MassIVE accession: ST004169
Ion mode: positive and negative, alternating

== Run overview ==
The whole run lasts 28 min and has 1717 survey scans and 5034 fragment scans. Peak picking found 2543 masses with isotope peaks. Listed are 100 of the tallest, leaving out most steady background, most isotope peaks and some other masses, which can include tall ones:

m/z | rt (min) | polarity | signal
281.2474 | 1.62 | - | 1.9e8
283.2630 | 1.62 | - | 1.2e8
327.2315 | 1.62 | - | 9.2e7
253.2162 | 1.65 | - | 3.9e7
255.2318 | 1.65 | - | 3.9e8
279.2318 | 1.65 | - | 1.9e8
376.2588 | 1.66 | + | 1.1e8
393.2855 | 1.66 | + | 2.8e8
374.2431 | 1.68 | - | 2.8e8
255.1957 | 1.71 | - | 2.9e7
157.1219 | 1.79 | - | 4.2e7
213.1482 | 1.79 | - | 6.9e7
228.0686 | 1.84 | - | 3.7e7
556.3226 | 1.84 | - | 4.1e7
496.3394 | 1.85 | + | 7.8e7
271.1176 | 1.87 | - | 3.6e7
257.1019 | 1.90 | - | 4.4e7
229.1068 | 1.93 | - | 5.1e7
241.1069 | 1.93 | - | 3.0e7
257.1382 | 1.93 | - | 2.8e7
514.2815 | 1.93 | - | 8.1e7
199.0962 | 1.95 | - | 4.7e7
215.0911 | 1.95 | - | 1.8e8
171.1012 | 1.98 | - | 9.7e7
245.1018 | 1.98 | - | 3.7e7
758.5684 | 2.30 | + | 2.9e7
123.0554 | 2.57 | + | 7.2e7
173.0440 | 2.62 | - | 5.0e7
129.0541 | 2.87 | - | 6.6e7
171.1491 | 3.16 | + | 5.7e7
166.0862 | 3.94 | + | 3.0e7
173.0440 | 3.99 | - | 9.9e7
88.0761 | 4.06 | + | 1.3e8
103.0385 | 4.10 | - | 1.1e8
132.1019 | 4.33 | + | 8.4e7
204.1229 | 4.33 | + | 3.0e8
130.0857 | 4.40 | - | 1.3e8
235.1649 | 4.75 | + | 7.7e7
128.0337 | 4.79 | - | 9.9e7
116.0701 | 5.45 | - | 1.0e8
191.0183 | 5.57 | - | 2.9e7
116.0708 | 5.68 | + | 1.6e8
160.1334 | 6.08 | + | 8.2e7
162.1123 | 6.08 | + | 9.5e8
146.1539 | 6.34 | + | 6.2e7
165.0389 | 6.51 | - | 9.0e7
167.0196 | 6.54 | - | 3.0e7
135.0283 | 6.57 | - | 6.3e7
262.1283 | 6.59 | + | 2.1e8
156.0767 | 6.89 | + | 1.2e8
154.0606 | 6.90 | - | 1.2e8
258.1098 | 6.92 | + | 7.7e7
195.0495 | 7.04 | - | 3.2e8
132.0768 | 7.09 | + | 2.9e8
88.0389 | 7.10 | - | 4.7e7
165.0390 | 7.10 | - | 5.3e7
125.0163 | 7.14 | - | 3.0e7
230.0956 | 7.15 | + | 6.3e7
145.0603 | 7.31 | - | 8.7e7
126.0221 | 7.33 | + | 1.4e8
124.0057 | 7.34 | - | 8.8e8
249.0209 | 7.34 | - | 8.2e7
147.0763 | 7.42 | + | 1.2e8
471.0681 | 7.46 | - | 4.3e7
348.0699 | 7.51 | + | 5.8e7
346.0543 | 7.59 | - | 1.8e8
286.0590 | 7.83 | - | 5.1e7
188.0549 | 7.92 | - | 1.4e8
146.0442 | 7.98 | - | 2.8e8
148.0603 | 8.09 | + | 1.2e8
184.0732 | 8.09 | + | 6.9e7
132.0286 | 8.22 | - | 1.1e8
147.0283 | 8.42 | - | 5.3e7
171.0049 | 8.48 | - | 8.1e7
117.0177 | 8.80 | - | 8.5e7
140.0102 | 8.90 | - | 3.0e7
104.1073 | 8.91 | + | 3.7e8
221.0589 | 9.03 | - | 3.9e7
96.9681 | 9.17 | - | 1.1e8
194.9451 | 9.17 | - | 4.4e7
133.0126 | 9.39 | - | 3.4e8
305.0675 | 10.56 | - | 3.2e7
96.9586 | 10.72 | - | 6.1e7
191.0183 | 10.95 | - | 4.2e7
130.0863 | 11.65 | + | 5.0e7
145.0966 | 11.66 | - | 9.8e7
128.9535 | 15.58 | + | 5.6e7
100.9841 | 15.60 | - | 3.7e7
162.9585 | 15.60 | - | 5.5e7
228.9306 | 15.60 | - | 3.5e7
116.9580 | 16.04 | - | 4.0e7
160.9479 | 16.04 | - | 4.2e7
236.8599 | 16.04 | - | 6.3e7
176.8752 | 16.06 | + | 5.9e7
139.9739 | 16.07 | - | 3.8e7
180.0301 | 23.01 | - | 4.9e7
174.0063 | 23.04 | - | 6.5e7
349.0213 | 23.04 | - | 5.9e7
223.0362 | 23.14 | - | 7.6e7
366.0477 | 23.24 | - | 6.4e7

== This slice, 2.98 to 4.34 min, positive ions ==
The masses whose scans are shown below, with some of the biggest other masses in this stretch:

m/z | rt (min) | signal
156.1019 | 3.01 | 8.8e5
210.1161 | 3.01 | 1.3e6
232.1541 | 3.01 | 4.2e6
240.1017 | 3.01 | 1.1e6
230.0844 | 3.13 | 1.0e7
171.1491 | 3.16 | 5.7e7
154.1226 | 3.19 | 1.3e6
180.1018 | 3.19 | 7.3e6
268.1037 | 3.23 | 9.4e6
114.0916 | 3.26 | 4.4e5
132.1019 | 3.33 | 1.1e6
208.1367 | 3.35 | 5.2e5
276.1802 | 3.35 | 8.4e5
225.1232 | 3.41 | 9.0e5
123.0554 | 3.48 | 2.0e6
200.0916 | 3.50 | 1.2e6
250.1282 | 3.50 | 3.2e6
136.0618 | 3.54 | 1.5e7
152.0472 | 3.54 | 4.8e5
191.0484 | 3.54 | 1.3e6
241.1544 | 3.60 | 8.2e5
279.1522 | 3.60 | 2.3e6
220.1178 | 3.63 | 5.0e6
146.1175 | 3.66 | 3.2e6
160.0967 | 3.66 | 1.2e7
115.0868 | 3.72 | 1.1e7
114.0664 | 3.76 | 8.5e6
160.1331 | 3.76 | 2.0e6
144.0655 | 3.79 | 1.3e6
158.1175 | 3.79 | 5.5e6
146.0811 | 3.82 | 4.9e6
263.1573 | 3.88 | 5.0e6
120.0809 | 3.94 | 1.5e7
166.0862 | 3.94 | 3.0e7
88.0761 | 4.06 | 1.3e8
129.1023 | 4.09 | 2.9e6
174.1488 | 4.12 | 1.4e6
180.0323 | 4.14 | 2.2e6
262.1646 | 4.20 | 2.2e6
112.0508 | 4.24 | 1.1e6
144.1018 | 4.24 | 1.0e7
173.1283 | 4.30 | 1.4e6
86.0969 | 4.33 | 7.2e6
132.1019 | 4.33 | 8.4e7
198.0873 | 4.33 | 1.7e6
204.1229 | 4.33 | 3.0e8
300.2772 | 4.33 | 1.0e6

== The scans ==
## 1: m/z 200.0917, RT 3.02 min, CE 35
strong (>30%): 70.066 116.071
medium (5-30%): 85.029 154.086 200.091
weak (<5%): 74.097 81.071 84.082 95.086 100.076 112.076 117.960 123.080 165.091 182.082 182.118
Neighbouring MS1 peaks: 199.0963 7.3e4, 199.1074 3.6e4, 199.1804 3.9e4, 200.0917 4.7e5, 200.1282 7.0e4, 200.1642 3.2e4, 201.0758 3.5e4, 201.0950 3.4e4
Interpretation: C9H14NO4+; most likely C9H13NO4 as [M+H]+. No structure assigned. (p = 0.97).
Peak formulas, by exact mass: 70.066 C4H8N+; 85.029 C4H5O2+; 116.071 C5H10NO2+ (C4H4O2 lost); 154.086 C8H12NO2+ (CH2O2 lost); 182.082 C9H12NO3+ (H2O lost); 200.091 C9H14NO4+ (precursor)
Possible structures for C9H13NO4 [M+H]+ (probability): 14% 1-(3-oxobutanoyl)pyrrolidine-2-carboxylic acid, CC(=O)CC(=O)N1CCCC1C(=O)O (in silico); 6% 1-(4-oxobutanoyl)pyrrolidine-2-carboxylic acid, O=CCCC(=O)N1CCCC1C(=O)O; 6% (2-oxo-2-pyrrolidin-2-ylacetyl) propanoate, CCC(=O)OC(=O)C(=O)C1CCCN1; 74% other

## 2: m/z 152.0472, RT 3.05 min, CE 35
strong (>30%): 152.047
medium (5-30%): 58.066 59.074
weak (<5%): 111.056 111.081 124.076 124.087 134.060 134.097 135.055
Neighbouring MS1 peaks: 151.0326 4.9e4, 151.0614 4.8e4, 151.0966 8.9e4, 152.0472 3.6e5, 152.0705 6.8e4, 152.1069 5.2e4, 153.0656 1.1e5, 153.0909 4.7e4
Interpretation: Composition C6H11KNO+; not identified further. This ion alone may not settle the call. (p = 0.95).
Peak formulas, by exact mass: 58.066 C3H8N+ (C3H3KO lost); 152.047 C6H11KNO+ (precursor)

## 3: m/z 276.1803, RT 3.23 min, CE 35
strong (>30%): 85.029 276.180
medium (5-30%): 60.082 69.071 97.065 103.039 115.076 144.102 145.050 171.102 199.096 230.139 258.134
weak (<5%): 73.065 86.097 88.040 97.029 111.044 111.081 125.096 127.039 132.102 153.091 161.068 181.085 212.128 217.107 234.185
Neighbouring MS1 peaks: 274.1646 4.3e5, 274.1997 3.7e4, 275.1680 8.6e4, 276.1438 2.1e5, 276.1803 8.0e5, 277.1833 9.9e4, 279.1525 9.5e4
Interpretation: [M+H]+ of CAR 6:0;O, C13H25NO5 (rule-based lipid annotation).
Peak formulas, by exact mass: 60.082 C3H10N+; 69.071 C5H9+; 85.029 C4H5O2+; 97.065 C6H9O+; 103.039 C4H7O3+; 115.076 C6H11O2+; 144.102 C7H14NO2+; 145.050 C6H9O4+; 171.102 C9H15O3+; 199.096 C10H15O4+; 217.107 C10H17O5+ (C3H9N lost); 230.139 C11H20NO4+ (C2H6O lost); 276.180 C13H26NO5+ (precursor)

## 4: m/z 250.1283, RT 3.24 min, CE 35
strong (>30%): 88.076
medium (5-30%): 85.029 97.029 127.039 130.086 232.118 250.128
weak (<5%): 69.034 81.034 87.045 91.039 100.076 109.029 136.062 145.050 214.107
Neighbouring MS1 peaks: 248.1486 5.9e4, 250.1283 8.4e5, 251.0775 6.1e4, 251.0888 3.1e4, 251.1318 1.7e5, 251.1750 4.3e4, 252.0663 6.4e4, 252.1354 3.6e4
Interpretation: C10H20NO6+; most likely C10H19NO6 as [M+H]+. No structure assigned. (p = 0.93).
Peak formulas, by exact mass: 85.029 C4H5O2+; 88.076 C4H10NO+; 97.029 C5H5O2+; 127.039 C6H7O3+; 130.086 C6H12NO2+; 232.118 C10H18NO5+ (H2O lost); 250.128 C10H20NO6+ (precursor)
Possible structures for C10H19NO6 [M+H]+ (probability): 9% 2-(hydroxymethyl)-6-morpholin-4-yloxane-3,4,5-triol, OCC1OC(N2CCOCC2)C(O)C(O)C1O; 3% N-[3,4,5-trihydroxy-6-(hydroxymethyl)oxan-2-yl]butanamide, CCCC(=O)NC1OC(CO)C(O)C(O)C1O; 88% other

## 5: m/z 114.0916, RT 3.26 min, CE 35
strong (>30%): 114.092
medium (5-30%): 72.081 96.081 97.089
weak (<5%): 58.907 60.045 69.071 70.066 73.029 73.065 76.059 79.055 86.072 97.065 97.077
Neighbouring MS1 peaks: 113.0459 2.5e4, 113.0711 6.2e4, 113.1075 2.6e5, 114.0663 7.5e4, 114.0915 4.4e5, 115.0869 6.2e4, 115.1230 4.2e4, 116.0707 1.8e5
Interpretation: Composition C6H12NO+; not identified further. (p = 0.99).
Peak formulas, by exact mass: 60.045 C2H6NO+ (C4H6 lost); 69.071 C5H9+ (CH3NO lost); 70.066 C4H8N+ (C2H4O lost); 72.081 C4H10N+ (C2H2O lost); 73.065 C4H9O+ (C2H3N lost); 79.055 C6H7+ (H2O + NH3 lost); 96.081 C6H10N+ (H2O lost); 97.065 C6H9O+ (NH3 lost); 114.092 C6H12NO+ (precursor)

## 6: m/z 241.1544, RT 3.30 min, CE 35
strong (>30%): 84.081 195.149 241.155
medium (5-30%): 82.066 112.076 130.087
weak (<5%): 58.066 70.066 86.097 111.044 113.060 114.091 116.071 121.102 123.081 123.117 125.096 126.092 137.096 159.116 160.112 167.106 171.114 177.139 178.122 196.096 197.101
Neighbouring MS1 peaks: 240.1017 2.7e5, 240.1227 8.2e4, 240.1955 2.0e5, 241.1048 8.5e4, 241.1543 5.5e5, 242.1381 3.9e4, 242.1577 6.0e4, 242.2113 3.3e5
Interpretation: Composition C12H21N2O3+; not identified further. (p = 0.98).
Peak formulas, by exact mass: 82.066 C5H8N+; 84.081 C5H10N+; 112.076 C6H10NO+; 130.087 C6H12NO2+; 195.149 C11H19N2O+ (CH2O2 lost); 241.155 C12H21N2O3+ (precursor)

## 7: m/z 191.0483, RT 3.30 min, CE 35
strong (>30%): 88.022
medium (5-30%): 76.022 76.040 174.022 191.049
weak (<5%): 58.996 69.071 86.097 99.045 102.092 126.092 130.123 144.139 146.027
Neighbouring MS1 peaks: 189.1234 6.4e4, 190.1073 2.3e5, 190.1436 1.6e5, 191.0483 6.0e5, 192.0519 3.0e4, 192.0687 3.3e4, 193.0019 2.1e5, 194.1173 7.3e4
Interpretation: C6H11N2O3S+; most likely C6H10N2O3S as [M+H]+. No structure assigned. (p = 1.00).
Peak formulas, by exact mass: 76.022 C2H6NS+; 76.040 C2H6NO2+; 88.022 C3H6NS+; 99.045 C5H7O2+ (CH4N2OS lost); 174.022 C6H8NO3S+ (NH3 lost); 191.049 C6H11N2O3S+ (precursor)
Possible structures for C6H10N2O3S [M+H]+ (probability): 19% 2-[[(4R)-1,3-thiazolidine-4-carbonyl]amino]acetic acid, O=C(O)CNC(=O)C1CSCN1 (in silico); 81% other

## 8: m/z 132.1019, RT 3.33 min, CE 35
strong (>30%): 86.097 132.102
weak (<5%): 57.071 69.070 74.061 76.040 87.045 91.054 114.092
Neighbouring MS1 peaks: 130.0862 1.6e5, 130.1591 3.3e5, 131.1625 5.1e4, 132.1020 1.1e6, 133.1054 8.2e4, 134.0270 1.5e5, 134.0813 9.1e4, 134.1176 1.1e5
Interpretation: Composition C6H14NO2+; not identified further. (p = 1.00).
Peak formulas, by exact mass: 76.040 C2H6NO2+ (C4H8 lost); 86.097 C5H12N+ (CH2O2 lost); 114.092 C6H12NO+ (H2O lost); 132.102 C6H14NO2+ (precursor)

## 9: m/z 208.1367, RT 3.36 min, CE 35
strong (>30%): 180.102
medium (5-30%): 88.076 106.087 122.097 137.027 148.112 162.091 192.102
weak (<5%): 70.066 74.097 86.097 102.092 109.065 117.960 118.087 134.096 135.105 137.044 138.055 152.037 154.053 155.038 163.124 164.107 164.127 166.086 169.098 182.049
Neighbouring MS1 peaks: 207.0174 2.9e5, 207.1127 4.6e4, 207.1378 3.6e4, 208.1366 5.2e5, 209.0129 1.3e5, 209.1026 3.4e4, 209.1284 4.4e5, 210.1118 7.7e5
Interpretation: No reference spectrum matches. Formula: undetermined. Small ions: 106.087 C4H12NO2+, 88.076 C4H10NO+.

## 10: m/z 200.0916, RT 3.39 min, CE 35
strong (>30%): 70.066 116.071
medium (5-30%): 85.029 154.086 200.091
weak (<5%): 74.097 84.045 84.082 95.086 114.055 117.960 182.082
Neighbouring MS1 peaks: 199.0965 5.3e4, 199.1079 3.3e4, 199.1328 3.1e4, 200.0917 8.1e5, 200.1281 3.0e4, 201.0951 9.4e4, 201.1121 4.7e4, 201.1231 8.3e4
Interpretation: C9H14NO4+; most likely C9H13NO4 as [M+H]+. No structure assigned. (p = 0.98).
Peak formulas, by exact mass: 70.066 C4H8N+; 85.029 C4H5O2+; 116.071 C5H10NO2+ (C4H4O2 lost); 154.086 C8H12NO2+ (CH2O2 lost); 200.091 C9H14NO4+ (precursor)
Possible structures for C9H13NO4 [M+H]+ (probability): 14% 1-(3-oxobutanoyl)pyrrolidine-2-carboxylic acid, CC(=O)CC(=O)N1CCCC1C(=O)O (in silico); 6% 1-(4-oxobutanoyl)pyrrolidine-2-carboxylic acid, O=CCCC(=O)N1CCCC1C(=O)O; 6% (2-oxo-2-pyrrolidin-2-ylacetyl) propanoate, CCC(=O)OC(=O)C(=O)C1CCCN1; 74% other

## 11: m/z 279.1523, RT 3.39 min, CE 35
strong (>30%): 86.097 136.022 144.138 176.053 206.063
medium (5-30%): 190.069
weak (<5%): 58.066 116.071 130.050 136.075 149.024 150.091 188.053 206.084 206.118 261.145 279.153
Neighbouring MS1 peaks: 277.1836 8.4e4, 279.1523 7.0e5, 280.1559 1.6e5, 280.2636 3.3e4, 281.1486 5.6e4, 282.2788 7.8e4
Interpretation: C15H23N2OS+; most likely C15H22N2OS as [M+H]+. No structure assigned. (p = 0.92).
Peak formulas, by exact mass: 86.097 C5H12N+; 136.022 C7H6NS+; 144.138 C8H18NO+; 176.053 C10H10NS+; 190.069 C11H12NS+ (C4H11NO lost); 206.063 C11H12NOS+ (C4H11N lost); 279.153 C15H23N2OS+ (precursor)

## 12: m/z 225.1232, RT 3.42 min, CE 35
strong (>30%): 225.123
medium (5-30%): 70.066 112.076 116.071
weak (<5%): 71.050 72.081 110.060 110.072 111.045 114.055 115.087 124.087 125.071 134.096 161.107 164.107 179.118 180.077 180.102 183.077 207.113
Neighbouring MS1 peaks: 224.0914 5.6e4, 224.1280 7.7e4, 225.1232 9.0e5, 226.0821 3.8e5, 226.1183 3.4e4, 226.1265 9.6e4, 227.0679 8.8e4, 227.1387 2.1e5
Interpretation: Composition C11H17N2O3+; not identified further. (p = 0.91).
Peak formulas, by exact mass: 70.066 C4H8N+; 72.081 C4H10N+; 111.045 C6H7O2+; 112.076 C6H10NO+; 114.055 C5H8NO2+; 115.087 C5H11N2O+; 116.071 C5H10NO2+; 125.071 C6H9N2O+; 134.096 C9H12N+ (C2H5NO3 lost); 164.107 C10H14NO+ (CH3NO2 lost); 179.118 C10H15N2O+ (CH2O2 lost); 180.102 C10H14NO2+ (CH3NO lost); 183.077 C8H11N2O3+ (C3H6 lost); 207.113 C11H15N2O2+ (H2O lost); 225.123 C11H17N2O3+ (precursor)
Possible structures for C11H16N2O3 [M+H]+ (probability): 5% CC(C(=O)N1CCCC1C(=O)O)=C1CNC1; 5% 2-amino-5-(4-hydroxyanilino)pentanoic acid, NC(CCCNc1ccc(O)cc1)C(=O)O; 3% NC(CCCNC(=O)C1C=CC=C1)C(=O)O (in silico); 87% other

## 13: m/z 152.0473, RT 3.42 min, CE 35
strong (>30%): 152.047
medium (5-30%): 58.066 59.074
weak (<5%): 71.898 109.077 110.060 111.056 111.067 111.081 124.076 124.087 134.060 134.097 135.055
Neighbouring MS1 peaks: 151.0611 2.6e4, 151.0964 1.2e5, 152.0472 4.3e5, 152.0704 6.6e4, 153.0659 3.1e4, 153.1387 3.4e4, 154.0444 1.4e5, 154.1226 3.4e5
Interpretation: Ion formula probably C6H11KNO+. This ion alone may not settle the call. (p = 0.74).
Peak formulas, by exact mass: 58.066 C3H8N+ (C3H3KO lost); 152.047 C6H11KNO+ (precursor)

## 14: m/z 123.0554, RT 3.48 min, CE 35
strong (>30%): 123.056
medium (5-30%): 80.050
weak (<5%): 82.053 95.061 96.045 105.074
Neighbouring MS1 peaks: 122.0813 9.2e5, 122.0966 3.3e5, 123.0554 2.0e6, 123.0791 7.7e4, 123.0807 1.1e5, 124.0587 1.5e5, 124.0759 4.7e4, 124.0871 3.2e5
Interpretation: Nicotinamide, NC(=O)c1cccnc1; C6H6N2O, [M+H]+. No standard was run. (p = 0.91). Likely class: Pyridines and derivatives.
Peak formulas, by exact mass: 80.050 C5H6N+ (HNCO lost); 95.061 C5H7N2+ (CO lost); 96.045 C5H6NO+ (HCN lost); 123.056 C6H7N2O+ (precursor)
Possible structures for C6H6N2O [M+H]+ (probability): 91% Nicotinamide, NC(=O)c1cccnc1; 4% Isonicotinamide, NC(=O)c1ccncc1; 5% other

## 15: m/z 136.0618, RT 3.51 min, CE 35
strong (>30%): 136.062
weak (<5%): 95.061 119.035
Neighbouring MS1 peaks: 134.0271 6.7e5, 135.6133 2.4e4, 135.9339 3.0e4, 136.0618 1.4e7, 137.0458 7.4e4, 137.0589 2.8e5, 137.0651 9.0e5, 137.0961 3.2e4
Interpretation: Composition C5H6N5+; not identified further. (p = 1.00).
Peak formulas, by exact mass: 119.035 C5H3N4+ (NH3 lost); 136.062 C5H6N5+ (precursor)

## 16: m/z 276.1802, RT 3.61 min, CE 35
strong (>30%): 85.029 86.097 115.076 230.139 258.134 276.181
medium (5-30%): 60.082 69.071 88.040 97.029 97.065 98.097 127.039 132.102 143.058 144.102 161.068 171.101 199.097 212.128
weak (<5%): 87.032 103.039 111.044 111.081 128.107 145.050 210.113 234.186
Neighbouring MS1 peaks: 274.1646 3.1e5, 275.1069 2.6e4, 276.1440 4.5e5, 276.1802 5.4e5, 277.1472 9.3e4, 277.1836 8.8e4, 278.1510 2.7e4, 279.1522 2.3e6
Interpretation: CAR 6:0;O, C13H25NO5, [M+H]+; acylcarnitine by its class-specific fragments.
Peak formulas, by exact mass: 60.082 C3H10N+; 69.071 C5H9+; 85.029 C4H5O2+; 86.097 C5H12N+; 88.040 C3H6NO2+; 97.029 C5H5O2+; 97.065 C6H9O+; 98.097 C6H12N+; 103.039 C4H7O3+; 111.081 C7H11O+; 115.076 C6H11O2+; 127.039 C6H7O3+; 132.102 C6H14NO2+; 144.102 C7H14NO2+; 171.101 C9H15O3+; 199.097 C10H15O4+; 210.113 C11H16NO3+; 212.128 C11H18NO3+; 230.139 C11H20NO4+ (C2H6O lost); 276.181 C13H26NO5+ (precursor)

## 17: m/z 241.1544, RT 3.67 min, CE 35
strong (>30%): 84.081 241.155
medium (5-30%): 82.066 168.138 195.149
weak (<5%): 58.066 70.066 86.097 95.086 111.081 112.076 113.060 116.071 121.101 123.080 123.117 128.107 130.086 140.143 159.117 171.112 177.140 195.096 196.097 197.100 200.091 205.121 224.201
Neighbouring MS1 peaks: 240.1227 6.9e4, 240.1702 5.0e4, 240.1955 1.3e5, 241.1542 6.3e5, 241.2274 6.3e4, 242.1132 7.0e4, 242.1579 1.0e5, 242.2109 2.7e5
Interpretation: [M+H]+ of C12H20N2O3; a weak lead is O=C(NC1(C(=O)O)CCCC1)C1CCCCN1 or something close to it. (p = 0.67).
Peak formulas, by exact mass: 58.066 C3H8N+; 82.066 C5H8N+; 84.081 C5H10N+; 112.076 C6H10NO+; 116.071 C5H10NO2+; 123.117 C9H15+; 130.086 C6H12NO2+; 168.138 C10H18NO+ (C2H3NO2 lost); 195.149 C11H19N2O+ (CH2O2 lost); 241.155 C12H21N2O3+ (precursor)

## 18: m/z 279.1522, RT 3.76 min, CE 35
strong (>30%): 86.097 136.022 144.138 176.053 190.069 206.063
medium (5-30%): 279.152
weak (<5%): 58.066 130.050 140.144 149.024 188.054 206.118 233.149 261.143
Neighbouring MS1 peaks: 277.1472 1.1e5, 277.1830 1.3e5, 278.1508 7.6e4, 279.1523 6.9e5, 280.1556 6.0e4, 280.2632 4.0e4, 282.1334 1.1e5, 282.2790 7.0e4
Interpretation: C15H23N2OS+; most likely C15H22N2OS as [M+H]+. No structure assigned. (p = 0.92).
Peak formulas, by exact mass: 86.097 C5H12N+; 136.022 C7H6NS+; 144.138 C8H18NO+; 176.053 C10H10NS+; 190.069 C11H12NS+ (C4H11NO lost); 206.063 C11H12NOS+ (C4H11N lost); 279.152 C15H23N2OS+ (precursor)

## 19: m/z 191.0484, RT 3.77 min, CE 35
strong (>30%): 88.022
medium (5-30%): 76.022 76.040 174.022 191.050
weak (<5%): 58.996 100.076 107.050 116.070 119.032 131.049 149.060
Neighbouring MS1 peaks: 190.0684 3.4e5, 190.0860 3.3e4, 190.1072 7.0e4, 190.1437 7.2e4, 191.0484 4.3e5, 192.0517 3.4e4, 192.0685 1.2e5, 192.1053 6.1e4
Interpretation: C6H11N2O3S+; most likely C6H10N2O3S as [M+H]+. No structure assigned. (p = 1.00).
Peak formulas, by exact mass: 76.022 C2H6NS+; 76.040 C2H6NO2+; 88.022 C3H6NS+; 174.022 C6H8NO3S+ (NH3 lost); 191.050 C6H11N2O3S+ (precursor)
Possible structures for C6H10N2O3S [M+H]+ (probability): 19% 2-[[(4R)-1,3-thiazolidine-4-carbonyl]amino]acetic acid, O=C(O)CNC(=O)C1CSCN1 (in silico); 81% other

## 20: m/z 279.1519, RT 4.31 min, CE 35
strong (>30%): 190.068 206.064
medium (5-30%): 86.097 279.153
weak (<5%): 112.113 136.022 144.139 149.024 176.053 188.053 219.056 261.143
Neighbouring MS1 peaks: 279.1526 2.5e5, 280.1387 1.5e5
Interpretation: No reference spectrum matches. Candidate ion formulas, none certain: C15H23N2OS+, score 0.62. The first would be C15H22N2OS as [M+H]+. Assuming C15H23N2OS+: assigned product ions: 206.064 C11H12NOS+, 190.068 C11H12NS+, 86.097 C5H12N+.

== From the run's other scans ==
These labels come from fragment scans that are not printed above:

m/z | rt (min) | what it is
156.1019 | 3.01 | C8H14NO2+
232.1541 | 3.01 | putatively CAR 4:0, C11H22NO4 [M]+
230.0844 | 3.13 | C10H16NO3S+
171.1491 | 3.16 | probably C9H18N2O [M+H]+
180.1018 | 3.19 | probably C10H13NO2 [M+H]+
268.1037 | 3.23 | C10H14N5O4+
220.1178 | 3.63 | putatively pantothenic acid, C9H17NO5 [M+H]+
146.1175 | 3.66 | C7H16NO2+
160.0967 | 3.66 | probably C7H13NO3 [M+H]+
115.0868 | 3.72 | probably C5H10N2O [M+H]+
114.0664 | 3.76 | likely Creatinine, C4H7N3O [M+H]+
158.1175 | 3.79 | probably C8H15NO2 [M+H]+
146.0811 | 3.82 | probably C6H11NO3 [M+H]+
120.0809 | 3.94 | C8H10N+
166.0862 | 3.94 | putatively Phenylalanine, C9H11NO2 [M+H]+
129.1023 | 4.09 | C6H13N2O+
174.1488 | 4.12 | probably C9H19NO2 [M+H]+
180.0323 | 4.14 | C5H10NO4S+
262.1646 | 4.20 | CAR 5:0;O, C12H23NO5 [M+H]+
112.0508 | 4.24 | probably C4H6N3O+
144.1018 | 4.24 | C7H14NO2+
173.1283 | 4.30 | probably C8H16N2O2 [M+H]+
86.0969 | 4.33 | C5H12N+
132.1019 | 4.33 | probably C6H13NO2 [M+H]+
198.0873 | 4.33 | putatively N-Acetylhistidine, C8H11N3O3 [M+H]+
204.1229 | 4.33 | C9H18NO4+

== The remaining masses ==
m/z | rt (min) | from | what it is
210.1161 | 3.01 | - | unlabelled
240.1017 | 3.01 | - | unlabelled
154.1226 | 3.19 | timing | probably [M+H-NH3]+ of the molecule that gives 171.1491 (C9H18N2O)
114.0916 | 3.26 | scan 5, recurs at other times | C6H12NO+ (perhaps background, or a peak's tail)
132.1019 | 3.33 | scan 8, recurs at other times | C6H14NO2+ (perhaps background, or a peak's tail)
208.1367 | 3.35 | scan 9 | unlabelled
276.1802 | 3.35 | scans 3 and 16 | CAR 6:0;O, C13H25NO5 [M+H]+
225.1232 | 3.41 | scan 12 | C11H17N2O3+
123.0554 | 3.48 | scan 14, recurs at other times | Nicotinamide, C6H6N2O [M+H]+ (perhaps background, or a peak's tail)
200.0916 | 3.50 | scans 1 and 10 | probably C9H13NO4 [M+H]+
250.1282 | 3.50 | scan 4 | probably C10H19NO6 [M+H]+
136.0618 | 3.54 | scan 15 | C5H6N5+
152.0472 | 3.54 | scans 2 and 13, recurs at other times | probably C6H11KNO+ (perhaps background, or a peak's tail)
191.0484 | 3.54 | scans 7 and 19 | probably C6H10N2O3S [M+H]+
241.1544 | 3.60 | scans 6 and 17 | tentatively O=C(NC1(C(=O)O)CCCC1)C1CCCCN1 or an isomer, C12H20N2O3 [M+H]+
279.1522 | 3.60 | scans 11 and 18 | probably C15H22N2OS [M+H]+
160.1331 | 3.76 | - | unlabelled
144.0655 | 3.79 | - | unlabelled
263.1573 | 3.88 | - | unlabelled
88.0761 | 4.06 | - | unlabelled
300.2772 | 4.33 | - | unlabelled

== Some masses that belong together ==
- At 3.16 min, 2 masses probably come from one molecule, C9H18N2O: 171.1491 [M+H]+ and 154.1226 [M+H-NH3]+.